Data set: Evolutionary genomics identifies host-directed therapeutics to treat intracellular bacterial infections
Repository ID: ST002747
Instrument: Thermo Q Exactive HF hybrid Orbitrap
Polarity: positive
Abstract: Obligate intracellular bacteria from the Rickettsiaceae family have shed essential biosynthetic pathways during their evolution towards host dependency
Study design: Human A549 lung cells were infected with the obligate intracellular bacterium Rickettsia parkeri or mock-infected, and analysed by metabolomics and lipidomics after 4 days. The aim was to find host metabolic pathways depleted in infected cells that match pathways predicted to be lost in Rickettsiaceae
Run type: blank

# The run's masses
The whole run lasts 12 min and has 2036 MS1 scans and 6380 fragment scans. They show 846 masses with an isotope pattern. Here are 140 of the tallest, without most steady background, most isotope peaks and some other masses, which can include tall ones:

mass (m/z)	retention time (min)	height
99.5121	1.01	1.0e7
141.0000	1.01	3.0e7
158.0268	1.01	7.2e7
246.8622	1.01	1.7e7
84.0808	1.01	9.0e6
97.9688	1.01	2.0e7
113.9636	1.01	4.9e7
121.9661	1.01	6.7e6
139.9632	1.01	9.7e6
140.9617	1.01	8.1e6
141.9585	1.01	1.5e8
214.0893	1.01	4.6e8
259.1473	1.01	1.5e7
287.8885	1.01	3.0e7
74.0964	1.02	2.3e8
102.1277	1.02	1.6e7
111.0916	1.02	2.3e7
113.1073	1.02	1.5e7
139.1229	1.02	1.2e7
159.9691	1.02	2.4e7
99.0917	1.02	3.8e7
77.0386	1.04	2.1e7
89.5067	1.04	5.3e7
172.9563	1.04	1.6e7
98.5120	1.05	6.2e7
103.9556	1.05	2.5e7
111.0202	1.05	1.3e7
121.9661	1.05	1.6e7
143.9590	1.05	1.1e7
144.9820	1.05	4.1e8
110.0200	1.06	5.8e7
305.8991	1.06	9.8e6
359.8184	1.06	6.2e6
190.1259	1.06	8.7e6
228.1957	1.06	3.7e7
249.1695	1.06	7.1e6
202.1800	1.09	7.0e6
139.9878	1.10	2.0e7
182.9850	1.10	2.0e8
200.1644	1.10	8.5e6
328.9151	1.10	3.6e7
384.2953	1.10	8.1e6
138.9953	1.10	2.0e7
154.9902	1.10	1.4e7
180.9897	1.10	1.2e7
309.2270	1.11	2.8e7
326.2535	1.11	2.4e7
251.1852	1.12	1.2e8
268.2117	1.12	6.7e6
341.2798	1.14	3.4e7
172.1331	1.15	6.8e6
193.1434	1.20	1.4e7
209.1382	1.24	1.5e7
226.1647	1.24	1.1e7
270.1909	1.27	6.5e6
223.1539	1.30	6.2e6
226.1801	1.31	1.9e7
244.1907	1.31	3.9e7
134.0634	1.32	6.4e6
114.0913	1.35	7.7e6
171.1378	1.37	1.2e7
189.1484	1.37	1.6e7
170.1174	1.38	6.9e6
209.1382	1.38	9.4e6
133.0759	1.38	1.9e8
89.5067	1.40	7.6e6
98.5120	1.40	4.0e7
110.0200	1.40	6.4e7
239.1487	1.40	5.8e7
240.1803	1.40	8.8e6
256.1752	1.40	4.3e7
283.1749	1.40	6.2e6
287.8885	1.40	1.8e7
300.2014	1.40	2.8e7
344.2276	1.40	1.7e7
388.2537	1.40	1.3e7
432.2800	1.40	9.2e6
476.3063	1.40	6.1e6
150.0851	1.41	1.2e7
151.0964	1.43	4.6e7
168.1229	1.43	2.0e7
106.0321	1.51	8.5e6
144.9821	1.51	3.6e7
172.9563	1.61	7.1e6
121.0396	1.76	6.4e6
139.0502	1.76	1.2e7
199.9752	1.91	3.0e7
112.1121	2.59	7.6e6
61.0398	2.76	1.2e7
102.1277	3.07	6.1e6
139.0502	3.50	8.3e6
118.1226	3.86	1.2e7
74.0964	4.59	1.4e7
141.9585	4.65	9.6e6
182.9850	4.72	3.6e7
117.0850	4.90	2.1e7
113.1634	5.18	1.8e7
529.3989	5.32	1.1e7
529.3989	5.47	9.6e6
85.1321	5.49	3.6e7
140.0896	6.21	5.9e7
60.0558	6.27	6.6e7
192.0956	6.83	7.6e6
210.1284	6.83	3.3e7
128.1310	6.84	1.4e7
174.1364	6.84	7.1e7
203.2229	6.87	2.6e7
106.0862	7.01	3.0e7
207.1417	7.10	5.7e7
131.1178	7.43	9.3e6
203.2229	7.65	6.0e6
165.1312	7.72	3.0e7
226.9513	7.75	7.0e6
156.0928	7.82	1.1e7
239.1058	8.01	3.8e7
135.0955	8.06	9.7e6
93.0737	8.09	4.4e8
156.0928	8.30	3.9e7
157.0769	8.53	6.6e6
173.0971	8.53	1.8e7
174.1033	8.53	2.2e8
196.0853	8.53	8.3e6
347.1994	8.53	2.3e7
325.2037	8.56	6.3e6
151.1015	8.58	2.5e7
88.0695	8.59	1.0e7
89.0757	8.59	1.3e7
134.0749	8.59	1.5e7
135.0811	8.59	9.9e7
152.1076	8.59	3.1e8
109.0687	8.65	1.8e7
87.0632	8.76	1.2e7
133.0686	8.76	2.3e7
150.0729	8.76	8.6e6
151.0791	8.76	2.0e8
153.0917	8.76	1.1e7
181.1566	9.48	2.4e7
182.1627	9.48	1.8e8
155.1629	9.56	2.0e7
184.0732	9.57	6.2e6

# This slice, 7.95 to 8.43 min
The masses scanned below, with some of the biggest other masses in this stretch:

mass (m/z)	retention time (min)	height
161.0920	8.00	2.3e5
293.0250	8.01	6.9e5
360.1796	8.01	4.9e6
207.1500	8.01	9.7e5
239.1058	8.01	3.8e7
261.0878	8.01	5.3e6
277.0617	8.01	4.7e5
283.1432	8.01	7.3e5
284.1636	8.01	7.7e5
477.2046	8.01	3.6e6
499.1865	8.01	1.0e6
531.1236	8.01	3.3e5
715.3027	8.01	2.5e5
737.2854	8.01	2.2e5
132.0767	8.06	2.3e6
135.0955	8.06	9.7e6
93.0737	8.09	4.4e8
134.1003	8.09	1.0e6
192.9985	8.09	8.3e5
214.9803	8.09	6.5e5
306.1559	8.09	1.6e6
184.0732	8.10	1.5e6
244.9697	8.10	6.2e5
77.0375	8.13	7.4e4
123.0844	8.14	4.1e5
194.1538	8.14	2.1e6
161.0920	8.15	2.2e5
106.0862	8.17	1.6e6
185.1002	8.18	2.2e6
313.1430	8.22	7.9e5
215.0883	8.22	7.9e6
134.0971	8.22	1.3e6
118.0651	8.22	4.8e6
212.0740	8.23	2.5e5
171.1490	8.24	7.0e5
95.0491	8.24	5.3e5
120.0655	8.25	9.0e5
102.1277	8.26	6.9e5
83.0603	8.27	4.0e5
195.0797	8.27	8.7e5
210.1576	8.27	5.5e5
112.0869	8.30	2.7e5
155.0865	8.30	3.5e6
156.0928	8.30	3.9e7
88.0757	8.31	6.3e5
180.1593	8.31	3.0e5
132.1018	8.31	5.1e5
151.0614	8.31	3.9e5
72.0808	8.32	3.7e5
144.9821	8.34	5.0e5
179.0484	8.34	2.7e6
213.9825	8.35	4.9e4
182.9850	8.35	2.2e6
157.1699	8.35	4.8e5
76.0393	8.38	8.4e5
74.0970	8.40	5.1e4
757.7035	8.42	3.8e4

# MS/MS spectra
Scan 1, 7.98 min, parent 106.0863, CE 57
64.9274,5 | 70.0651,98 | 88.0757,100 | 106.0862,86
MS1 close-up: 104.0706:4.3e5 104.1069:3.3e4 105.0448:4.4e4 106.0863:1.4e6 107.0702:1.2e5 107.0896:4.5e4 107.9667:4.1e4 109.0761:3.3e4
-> Likely Diethanolamine, OCCNCCO (C4H11NO2, [M+H]+). Estimated probability 0.87. Likely class: Organonitrogen compounds.
Chance of each structure for C4H11NO2 [M+H]+:
Diethanolamine, OCCNCCO (87%)
other (13%)
Fragment ions:
106.0862: C4H12NO2+ precursor
88.0757: C4H10NO+ (H2O lost)
70.0651: C4H8N+ (2 H2O lost)

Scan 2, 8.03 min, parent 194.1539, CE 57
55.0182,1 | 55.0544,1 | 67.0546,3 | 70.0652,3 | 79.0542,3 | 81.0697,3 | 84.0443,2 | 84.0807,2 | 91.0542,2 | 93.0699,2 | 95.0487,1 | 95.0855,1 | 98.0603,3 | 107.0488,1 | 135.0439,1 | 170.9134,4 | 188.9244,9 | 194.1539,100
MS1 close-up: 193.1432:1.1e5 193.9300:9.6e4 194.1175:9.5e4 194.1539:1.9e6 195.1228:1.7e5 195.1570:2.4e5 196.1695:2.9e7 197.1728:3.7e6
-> Ion formula C12H20NO+; adduct and structure open. Estimated probability 0.99.
Fragment ions:
194.1539: C12H20NO+ precursor
107.0488: C7H7O+ (C5H13N lost)
98.0603: C5H8NO+ (C7H12 lost)
95.0855: C7H11+ (C5H9NO lost)
95.0487: C6H7O+ (C6H13N lost)
93.0699: C7H9+ (C5H11NO lost)
91.0542: C7H7+ (C5H13NO lost)
84.0807: C5H10N+ (C7H10O lost)
84.0443: C4H6NO+ (C8H14 lost)
81.0697: C6H9+ (C6H11NO lost)
79.0542: C6H7+ (C6H13NO lost)
70.0652: C4H8N+ (C8H12O lost)
67.0546: C5H7+ (C7H13NO lost)
55.0544: C4H7+ (C8H13NO lost)
55.0182: C3H3O+ (C9H17N lost)

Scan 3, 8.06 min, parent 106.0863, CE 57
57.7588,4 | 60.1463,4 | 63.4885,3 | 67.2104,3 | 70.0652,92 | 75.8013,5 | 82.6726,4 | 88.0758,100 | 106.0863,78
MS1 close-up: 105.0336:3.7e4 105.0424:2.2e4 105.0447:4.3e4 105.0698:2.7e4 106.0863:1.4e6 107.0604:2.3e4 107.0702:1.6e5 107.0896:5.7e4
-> Likely Diethanolamine, OCCNCCO (C4H11NO2, [M+H]+). Estimated probability 0.87. Likely class: Organonitrogen compounds.
Chance of each structure for C4H11NO2 [M+H]+:
Diethanolamine, OCCNCCO (87%)
other (13%)
Fragment ions:
106.0863: C4H12NO2+ precursor
88.0758: C4H10NO+ (H2O lost)
70.0652: C4H8N+ (2 H2O lost)

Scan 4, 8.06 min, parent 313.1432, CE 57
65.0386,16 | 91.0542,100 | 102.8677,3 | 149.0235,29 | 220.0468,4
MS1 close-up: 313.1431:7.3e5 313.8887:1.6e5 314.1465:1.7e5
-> Likely Benzyl butyl phthalate, CCCCOC(=O)c1ccccc1C(=O)OCc1ccccc1 or a close isomer (C19H20O4, [M+H]+). Estimated probability 0.84. Likely class: Benzene and substituted derivatives.
Fragment ions:
149.0235: C8H5O3+ (C11H16O lost)
91.0542: C7H7+
65.0386: C5H5+

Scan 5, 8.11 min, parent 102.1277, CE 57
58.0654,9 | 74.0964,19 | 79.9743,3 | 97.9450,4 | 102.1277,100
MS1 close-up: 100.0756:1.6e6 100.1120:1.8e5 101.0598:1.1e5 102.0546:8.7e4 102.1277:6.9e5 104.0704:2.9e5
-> Ion C6H16N+, likely [M+H]+ of C6H15N; structure open. Estimated probability 0.86. Likely class: Organonitrogen compounds.
Chance of each structure for C6H15N [M+H]+:
Triethylamine, CCN(CC)CC (41%)
hexylamine, CCCCCCN (17%)
1,3-Dimethylbutylamine, CC(C)CC(C)N (4%)
other (38%)
Fragment ions:
102.1277: C6H16N+ precursor
74.0964: C4H12N+ (C2H4 lost)
58.0654: C3H8N+ (C3H8 lost)

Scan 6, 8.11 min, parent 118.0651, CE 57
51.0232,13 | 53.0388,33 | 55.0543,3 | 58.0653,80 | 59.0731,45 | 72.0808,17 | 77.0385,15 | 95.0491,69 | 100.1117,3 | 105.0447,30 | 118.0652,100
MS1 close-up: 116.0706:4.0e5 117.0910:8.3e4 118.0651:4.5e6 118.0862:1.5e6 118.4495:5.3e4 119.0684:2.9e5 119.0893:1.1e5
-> Ion formula C8H8N+; adduct and structure open.

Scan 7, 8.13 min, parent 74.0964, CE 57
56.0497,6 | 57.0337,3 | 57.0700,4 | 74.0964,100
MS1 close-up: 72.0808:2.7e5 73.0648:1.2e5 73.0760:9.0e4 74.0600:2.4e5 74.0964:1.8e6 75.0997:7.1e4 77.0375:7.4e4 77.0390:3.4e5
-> Best ion formula, uncertain: C4H12N+.

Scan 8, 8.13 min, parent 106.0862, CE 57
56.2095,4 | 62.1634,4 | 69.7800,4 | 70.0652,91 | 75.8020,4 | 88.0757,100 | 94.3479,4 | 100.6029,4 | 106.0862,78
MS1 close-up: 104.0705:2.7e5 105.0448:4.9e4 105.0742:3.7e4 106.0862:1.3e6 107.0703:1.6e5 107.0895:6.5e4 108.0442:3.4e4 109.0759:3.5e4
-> Likely Diethanolamine, OCCNCCO (C4H11NO2, [M+H]+). Estimated probability 0.87. Likely class: Organonitrogen compounds.
Chance of each structure for C4H11NO2 [M+H]+:
Diethanolamine, OCCNCCO (87%)
other (13%)
Fragment ions:
106.0862: C4H12NO2+ precursor
88.0757: C4H10NO+ (H2O lost)
70.0652: C4H8N+ (2 H2O lost)

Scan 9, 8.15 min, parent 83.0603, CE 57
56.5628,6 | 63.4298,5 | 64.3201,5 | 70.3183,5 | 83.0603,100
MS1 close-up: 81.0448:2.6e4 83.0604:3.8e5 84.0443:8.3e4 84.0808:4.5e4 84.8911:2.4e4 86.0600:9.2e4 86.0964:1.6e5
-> Ion formula C4H7N2+; adduct and structure open. A better scan would help confirm this.

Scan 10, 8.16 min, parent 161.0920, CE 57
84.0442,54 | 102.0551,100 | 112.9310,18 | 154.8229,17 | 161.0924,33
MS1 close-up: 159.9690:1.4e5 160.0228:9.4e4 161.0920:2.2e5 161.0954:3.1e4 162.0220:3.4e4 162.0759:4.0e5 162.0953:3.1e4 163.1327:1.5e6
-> Ion formula C6H13N2O3+; adduct and structure open. Estimated probability 1.00.
Chance of each structure for C6H9NO3 [M+NH4]+:
Methyl 2-acetamidoacrylate, C=C(NC(C)=O)C(=O)OC (23%)
other (77%)
Fragment ions:
161.0924: C6H13N2O3+ precursor
102.0551: C4H8NO2+ (C2H5NO lost)
84.0442: C4H6NO+ (C2H7NO2 lost)

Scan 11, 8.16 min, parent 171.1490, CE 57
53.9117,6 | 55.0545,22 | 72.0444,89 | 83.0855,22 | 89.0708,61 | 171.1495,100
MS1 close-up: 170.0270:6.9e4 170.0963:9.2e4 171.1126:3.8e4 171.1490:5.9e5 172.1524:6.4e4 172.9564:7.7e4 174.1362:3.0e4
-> Ion C9H19N2O+, likely [M+H]+ of C9H18N2O; structure open. Estimated probability 0.90.
Chance of each structure for C9H18N2O [M+H]+:
3-Cyclohexyl-1,1-dimethylurea, CN(C)C(=O)NC1CCCCC1 (28%)
other (72%)
Fragment ions:
171.1495: C9H19N2O+ precursor
89.0708: C3H9N2O+ (C6H10 lost)
83.0855: C6H11+ (C3H8N2O lost)
72.0444: C3H6NO+ (C6H13N lost)
55.0545: C4H7+ (C5H12N2O lost)

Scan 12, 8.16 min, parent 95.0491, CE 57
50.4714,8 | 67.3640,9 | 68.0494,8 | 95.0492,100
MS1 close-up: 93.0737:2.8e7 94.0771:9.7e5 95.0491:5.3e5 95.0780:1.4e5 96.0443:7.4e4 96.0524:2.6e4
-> Ion formula C6H7O+; adduct and structure open. A better scan would help confirm this.

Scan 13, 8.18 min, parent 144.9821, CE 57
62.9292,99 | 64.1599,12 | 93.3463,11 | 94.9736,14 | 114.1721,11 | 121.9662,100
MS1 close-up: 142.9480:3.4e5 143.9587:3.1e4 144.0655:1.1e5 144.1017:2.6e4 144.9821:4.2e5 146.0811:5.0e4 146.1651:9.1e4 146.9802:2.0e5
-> Reads as inorganic or metal-containing ion. A better scan would help confirm this. Estimated probability 0.78.

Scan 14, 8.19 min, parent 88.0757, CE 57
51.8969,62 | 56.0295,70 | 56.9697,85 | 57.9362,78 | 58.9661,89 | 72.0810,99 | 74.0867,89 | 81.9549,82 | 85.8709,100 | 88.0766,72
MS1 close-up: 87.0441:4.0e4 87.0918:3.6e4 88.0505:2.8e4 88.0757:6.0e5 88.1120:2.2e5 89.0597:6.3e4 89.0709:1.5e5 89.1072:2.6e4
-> Best ion formula, uncertain: C4H10NO+. Much of the strong signal is not assigned to this ion.

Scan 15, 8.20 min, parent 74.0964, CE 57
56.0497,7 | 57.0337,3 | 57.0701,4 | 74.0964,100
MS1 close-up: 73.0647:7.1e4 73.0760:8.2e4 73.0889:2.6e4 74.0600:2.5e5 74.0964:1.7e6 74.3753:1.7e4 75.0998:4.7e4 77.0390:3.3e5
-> Best ion formula, uncertain: C4H12N+.

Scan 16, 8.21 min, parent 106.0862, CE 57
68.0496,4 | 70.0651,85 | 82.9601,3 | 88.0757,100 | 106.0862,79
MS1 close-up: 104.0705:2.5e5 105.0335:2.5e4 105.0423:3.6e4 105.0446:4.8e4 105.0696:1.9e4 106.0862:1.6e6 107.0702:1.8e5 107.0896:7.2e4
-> Likely Diethanolamine, OCCNCCO or a close isomer (C4H11NO2, [M+H]+). Estimated probability 0.82. Likely class: Organonitrogen compounds.
Chance of each structure for C4H11NO2 [M+H]+:
Diethanolamine, OCCNCCO (43%)
other (57%)
Fragment ions:
106.0862: C4H12NO2+ precursor
88.0757: C4H10NO+ (H2O lost)
70.0651: C4H8N+ (2 H2O lost)

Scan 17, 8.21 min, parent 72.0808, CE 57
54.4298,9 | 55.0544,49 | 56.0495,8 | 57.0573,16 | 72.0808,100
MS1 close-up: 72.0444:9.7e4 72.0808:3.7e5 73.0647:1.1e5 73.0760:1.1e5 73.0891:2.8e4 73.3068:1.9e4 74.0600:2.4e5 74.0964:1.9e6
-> Ion C4H10N+, likely [M+H]+ of C4H9N; structure open. Estimated probability 0.86.
Fragment ions:
72.0808: C4H10N+ precursor
56.0495: C3H6N+ (CH4 lost)
55.0544: C4H7+ (NH3 lost)

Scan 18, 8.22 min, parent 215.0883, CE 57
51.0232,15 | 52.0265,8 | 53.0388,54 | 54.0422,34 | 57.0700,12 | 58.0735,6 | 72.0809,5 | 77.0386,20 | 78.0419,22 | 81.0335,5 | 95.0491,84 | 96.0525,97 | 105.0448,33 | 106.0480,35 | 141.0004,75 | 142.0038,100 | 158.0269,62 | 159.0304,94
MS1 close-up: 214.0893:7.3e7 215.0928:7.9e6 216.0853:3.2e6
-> Low-mass fragments fit 77.0386 C6H5+, 57.0700 C4H9+, 53.0388 C4H5+, 51.0232 C4H3+. No formula scored well. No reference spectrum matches. The spectrum may be mixed.

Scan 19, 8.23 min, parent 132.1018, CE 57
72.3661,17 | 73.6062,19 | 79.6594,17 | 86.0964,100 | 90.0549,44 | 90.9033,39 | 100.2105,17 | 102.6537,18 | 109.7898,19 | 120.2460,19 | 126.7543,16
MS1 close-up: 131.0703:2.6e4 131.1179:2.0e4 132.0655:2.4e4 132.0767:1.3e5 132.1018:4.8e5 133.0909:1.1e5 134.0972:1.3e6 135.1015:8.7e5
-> Ion C6H14NO2+, likely [M+H]+ of C6H13NO2; structure open. Much of the strong signal is not assigned to this ion.

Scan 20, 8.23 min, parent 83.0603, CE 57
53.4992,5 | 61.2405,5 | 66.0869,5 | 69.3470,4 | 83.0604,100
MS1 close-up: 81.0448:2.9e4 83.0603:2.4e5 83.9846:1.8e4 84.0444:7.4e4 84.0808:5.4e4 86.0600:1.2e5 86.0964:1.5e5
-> Ion formula C4H7N2+; adduct and structure open. A better scan would help confirm this.

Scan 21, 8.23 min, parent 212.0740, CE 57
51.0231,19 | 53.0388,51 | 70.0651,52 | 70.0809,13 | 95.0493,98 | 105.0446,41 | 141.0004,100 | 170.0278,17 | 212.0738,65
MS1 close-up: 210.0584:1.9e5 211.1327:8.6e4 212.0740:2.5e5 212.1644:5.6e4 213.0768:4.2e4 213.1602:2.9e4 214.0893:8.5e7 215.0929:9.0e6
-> Likely 1-(benzenesulfonyl)pyrrolidine, O=S(=O)(c1ccccc1)N1CCCC1 (C10H13NO2S, [M+H]+). Estimated probability 0.77. Likely class: Benzene and substituted derivatives.
Chance of each structure for C10H13NO2S [M+H]+:
1-(benzenesulfonyl)pyrrolidine, O=S(=O)(c1ccccc1)N1CCCC1 (77%)
other (23%)
Fragment ions:
212.0738: C10H14NO2S+ precursor
170.0278: C7H8NO2S+ (C3H6 lost)
141.0004: C6H5O2S+ (piece *S(=O)(=O)c1ccccc1)
95.0493: C6H7O+ (C4H7NOS lost)
70.0651: C4H8N+ pyrrolinium (proline/pyrrolidine immonium)
53.0388: C4H5+ (C6H9NO2S lost)
51.0231: C4H3+ (C6H11NO2S lost)

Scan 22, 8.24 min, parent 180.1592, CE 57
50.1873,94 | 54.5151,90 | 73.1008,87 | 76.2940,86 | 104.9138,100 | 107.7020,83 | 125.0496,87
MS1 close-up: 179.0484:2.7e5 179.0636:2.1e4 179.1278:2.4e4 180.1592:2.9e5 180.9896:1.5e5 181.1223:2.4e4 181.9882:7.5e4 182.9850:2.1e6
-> Best ion formula, uncertain: C8H22NO3+. Much of the strong signal is not assigned to this ion.

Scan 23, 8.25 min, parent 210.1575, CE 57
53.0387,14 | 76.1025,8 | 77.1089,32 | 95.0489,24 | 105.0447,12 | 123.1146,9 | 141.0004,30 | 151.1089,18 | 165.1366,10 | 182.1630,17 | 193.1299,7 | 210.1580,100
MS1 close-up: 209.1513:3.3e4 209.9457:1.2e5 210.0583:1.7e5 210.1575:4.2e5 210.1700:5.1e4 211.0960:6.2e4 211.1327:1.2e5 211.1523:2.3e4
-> Mass differences fit NH3 to 193.1299, CO to 182.1630, CH3NO to 165.1366. No formula scored well. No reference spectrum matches.

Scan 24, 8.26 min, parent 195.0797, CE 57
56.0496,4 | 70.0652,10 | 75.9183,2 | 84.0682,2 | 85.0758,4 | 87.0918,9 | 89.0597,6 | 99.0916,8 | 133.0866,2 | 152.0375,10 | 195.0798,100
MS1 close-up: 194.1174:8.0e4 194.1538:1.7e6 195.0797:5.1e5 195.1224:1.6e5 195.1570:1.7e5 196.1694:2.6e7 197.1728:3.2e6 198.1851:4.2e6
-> Likely 2-piperazin-1-ylethanesulfonic acid, O=S(=O)(O)CCN1CCNCC1 (C6H14N2O3S, [M+H]+). Estimated probability 0.74. Likely class: Diazinanes.
Chance of each structure for C6H14N2O3S [M+H]+:
2-piperazin-1-ylethanesulfonic acid, O=S(=O)(O)CCN1CCNCC1 (74%)
other (26%)
Fragment ions:
195.0798: C6H15N2O3S+ precursor
152.0375: C4H10NO3S+ (C2H5N lost)
133.0866: C6H13O3+ (H2N2S lost)
99.0916: C5H11N2+ (piece *CN1CCNCC1)
89.0597: C4H9O2+ (C2H6N2OS lost)
87.0918: C4H11N2+ (piece *N1CCNCC1)
85.0758: C4H9N2+ (piece *N1CCNCC1)
70.0652: C4H8N+ (C2H7NO3S lost)
56.0496: C3H6N+ (C3H9NO3S lost)

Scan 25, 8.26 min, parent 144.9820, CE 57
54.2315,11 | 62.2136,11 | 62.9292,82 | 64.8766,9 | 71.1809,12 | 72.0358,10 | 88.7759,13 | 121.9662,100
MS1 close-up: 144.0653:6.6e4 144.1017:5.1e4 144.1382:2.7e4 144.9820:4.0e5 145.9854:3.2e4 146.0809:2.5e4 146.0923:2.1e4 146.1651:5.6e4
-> Reads as inorganic or metal-containing ion. A better scan would help confirm this. Estimated probability 0.78.

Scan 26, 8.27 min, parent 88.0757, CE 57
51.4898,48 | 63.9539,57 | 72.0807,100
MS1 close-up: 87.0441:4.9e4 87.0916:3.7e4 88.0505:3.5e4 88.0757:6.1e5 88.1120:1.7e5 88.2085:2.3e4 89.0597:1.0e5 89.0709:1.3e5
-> Ion formula C4H10NO+; adduct and structure open. Much of the strong signal is not assigned to this ion.

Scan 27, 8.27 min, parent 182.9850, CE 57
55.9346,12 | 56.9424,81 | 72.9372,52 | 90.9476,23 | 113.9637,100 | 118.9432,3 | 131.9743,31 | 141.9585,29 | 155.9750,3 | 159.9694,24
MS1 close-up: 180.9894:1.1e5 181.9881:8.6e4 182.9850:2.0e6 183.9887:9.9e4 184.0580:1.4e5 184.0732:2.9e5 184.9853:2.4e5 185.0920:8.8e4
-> Reads as inorganic or metal-containing ion. Estimated probability 0.80.

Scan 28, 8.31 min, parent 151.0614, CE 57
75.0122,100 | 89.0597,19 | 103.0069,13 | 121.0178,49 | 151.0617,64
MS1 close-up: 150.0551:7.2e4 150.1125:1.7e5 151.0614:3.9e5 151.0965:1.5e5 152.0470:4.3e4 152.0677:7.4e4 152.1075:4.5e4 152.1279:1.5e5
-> Best ion formula, uncertain: C6H7N4O+. Another ion of the same compound would help confirm this. Much of the strong signal is not assigned to this ion.

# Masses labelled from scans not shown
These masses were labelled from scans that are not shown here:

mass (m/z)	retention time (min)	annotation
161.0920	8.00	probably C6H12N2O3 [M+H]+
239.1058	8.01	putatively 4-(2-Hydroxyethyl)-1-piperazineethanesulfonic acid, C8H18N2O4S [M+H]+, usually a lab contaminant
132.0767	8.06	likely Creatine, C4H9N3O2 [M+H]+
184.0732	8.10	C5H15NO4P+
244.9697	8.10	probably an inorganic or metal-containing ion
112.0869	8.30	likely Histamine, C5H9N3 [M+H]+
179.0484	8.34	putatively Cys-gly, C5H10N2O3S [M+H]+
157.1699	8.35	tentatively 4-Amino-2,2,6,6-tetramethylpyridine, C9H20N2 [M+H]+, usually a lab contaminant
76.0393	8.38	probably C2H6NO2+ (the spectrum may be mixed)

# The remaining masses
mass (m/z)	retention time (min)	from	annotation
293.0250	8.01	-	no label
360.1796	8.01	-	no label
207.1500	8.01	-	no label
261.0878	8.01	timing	probably [M+Na]+ of the molecule that gives 239.1058 (C8H18N2O4S), usually a lab contaminant
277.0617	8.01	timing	probably [M+K]+ of the molecule that gives 239.1058 (C8H18N2O4S), usually a lab contaminant
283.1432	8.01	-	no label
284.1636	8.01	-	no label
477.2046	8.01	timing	probably [2M+H]+ of the molecule that gives 239.1058 (C8H18N2O4S), usually a lab contaminant
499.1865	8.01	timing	probably [2M+Na]+ of the molecule that gives 239.1058 (C8H18N2O4S), usually a lab contaminant
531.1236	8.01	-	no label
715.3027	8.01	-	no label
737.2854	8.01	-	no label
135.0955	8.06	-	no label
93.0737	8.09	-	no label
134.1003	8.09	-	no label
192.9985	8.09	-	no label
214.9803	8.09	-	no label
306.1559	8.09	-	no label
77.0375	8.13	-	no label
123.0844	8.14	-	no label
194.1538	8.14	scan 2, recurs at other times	C12H20NO+ (perhaps background, or a peak's tail)
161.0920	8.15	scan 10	C6H13N2O3+
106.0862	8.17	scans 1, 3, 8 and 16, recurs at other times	likely Diethanolamine, C4H11NO2 [M+H]+, usually a lab contaminant (perhaps background, or a peak's tail)
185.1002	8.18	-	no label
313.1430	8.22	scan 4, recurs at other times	likely Benzyl butyl phthalate or an isomer, C19H20O4 [M+H]+, usually a lab contaminant (perhaps background, or a peak's tail)
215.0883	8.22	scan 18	no label
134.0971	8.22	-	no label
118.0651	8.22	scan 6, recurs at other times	probably C8H8N+ (perhaps background, or a peak's tail)
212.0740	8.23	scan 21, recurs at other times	likely 1-(benzenesulfonyl)pyrrolidine, C10H13NO2S [M+H]+ (perhaps background, or a peak's tail)
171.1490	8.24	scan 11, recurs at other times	probably C9H18N2O [M+H]+ (perhaps background, or a peak's tail)
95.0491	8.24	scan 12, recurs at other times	probably C6H7O+ (perhaps background, or a peak's tail)
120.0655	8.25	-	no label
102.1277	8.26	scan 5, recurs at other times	probably C6H15N [M+H]+ (perhaps background, or a peak's tail)
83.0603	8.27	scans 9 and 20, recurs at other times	probably C4H7N2+ (perhaps background, or a peak's tail)
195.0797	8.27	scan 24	likely 2-piperazin-1-ylethanesulfonic acid, C6H14N2O3S [M+H]+, usually a lab contaminant
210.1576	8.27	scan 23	no label
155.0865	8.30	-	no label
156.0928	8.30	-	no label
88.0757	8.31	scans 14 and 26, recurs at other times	tentatively C4H10NO+ (the spectrum may be mixed) (perhaps background, or a peak's tail)
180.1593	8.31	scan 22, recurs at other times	tentatively C8H22NO3+ (the spectrum may be mixed) (perhaps background, or a peak's tail)
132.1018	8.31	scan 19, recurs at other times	probably C6H13NO2 [M+H]+ (the spectrum may be mixed) (perhaps background, or a peak's tail)
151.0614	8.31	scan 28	tentatively C6H7N4O+ (the spectrum may be mixed)
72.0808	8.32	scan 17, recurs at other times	probably C4H9N [M+H]+ (perhaps background, or a peak's tail)
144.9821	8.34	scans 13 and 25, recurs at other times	probably an inorganic or metal-containing ion (perhaps background, or a peak's tail)
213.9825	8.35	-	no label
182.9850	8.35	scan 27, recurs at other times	probably an inorganic or metal-containing ion (perhaps background, or a peak's tail)
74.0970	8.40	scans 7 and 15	tentatively C4H12N+
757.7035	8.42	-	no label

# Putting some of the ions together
- At 8.01 min, 5 masses probably come from one molecule, putatively 4-(2-Hydroxyethyl)-1-piperazineethanesulfonic acid (C8H18N2O4S), usually a lab contaminant: 239.1058 [M+H]+, 261.0878 [M+Na]+, 277.0617 [M+K]+, 477.2046 [2M+H]+ and 499.1865 [2M+Na]+.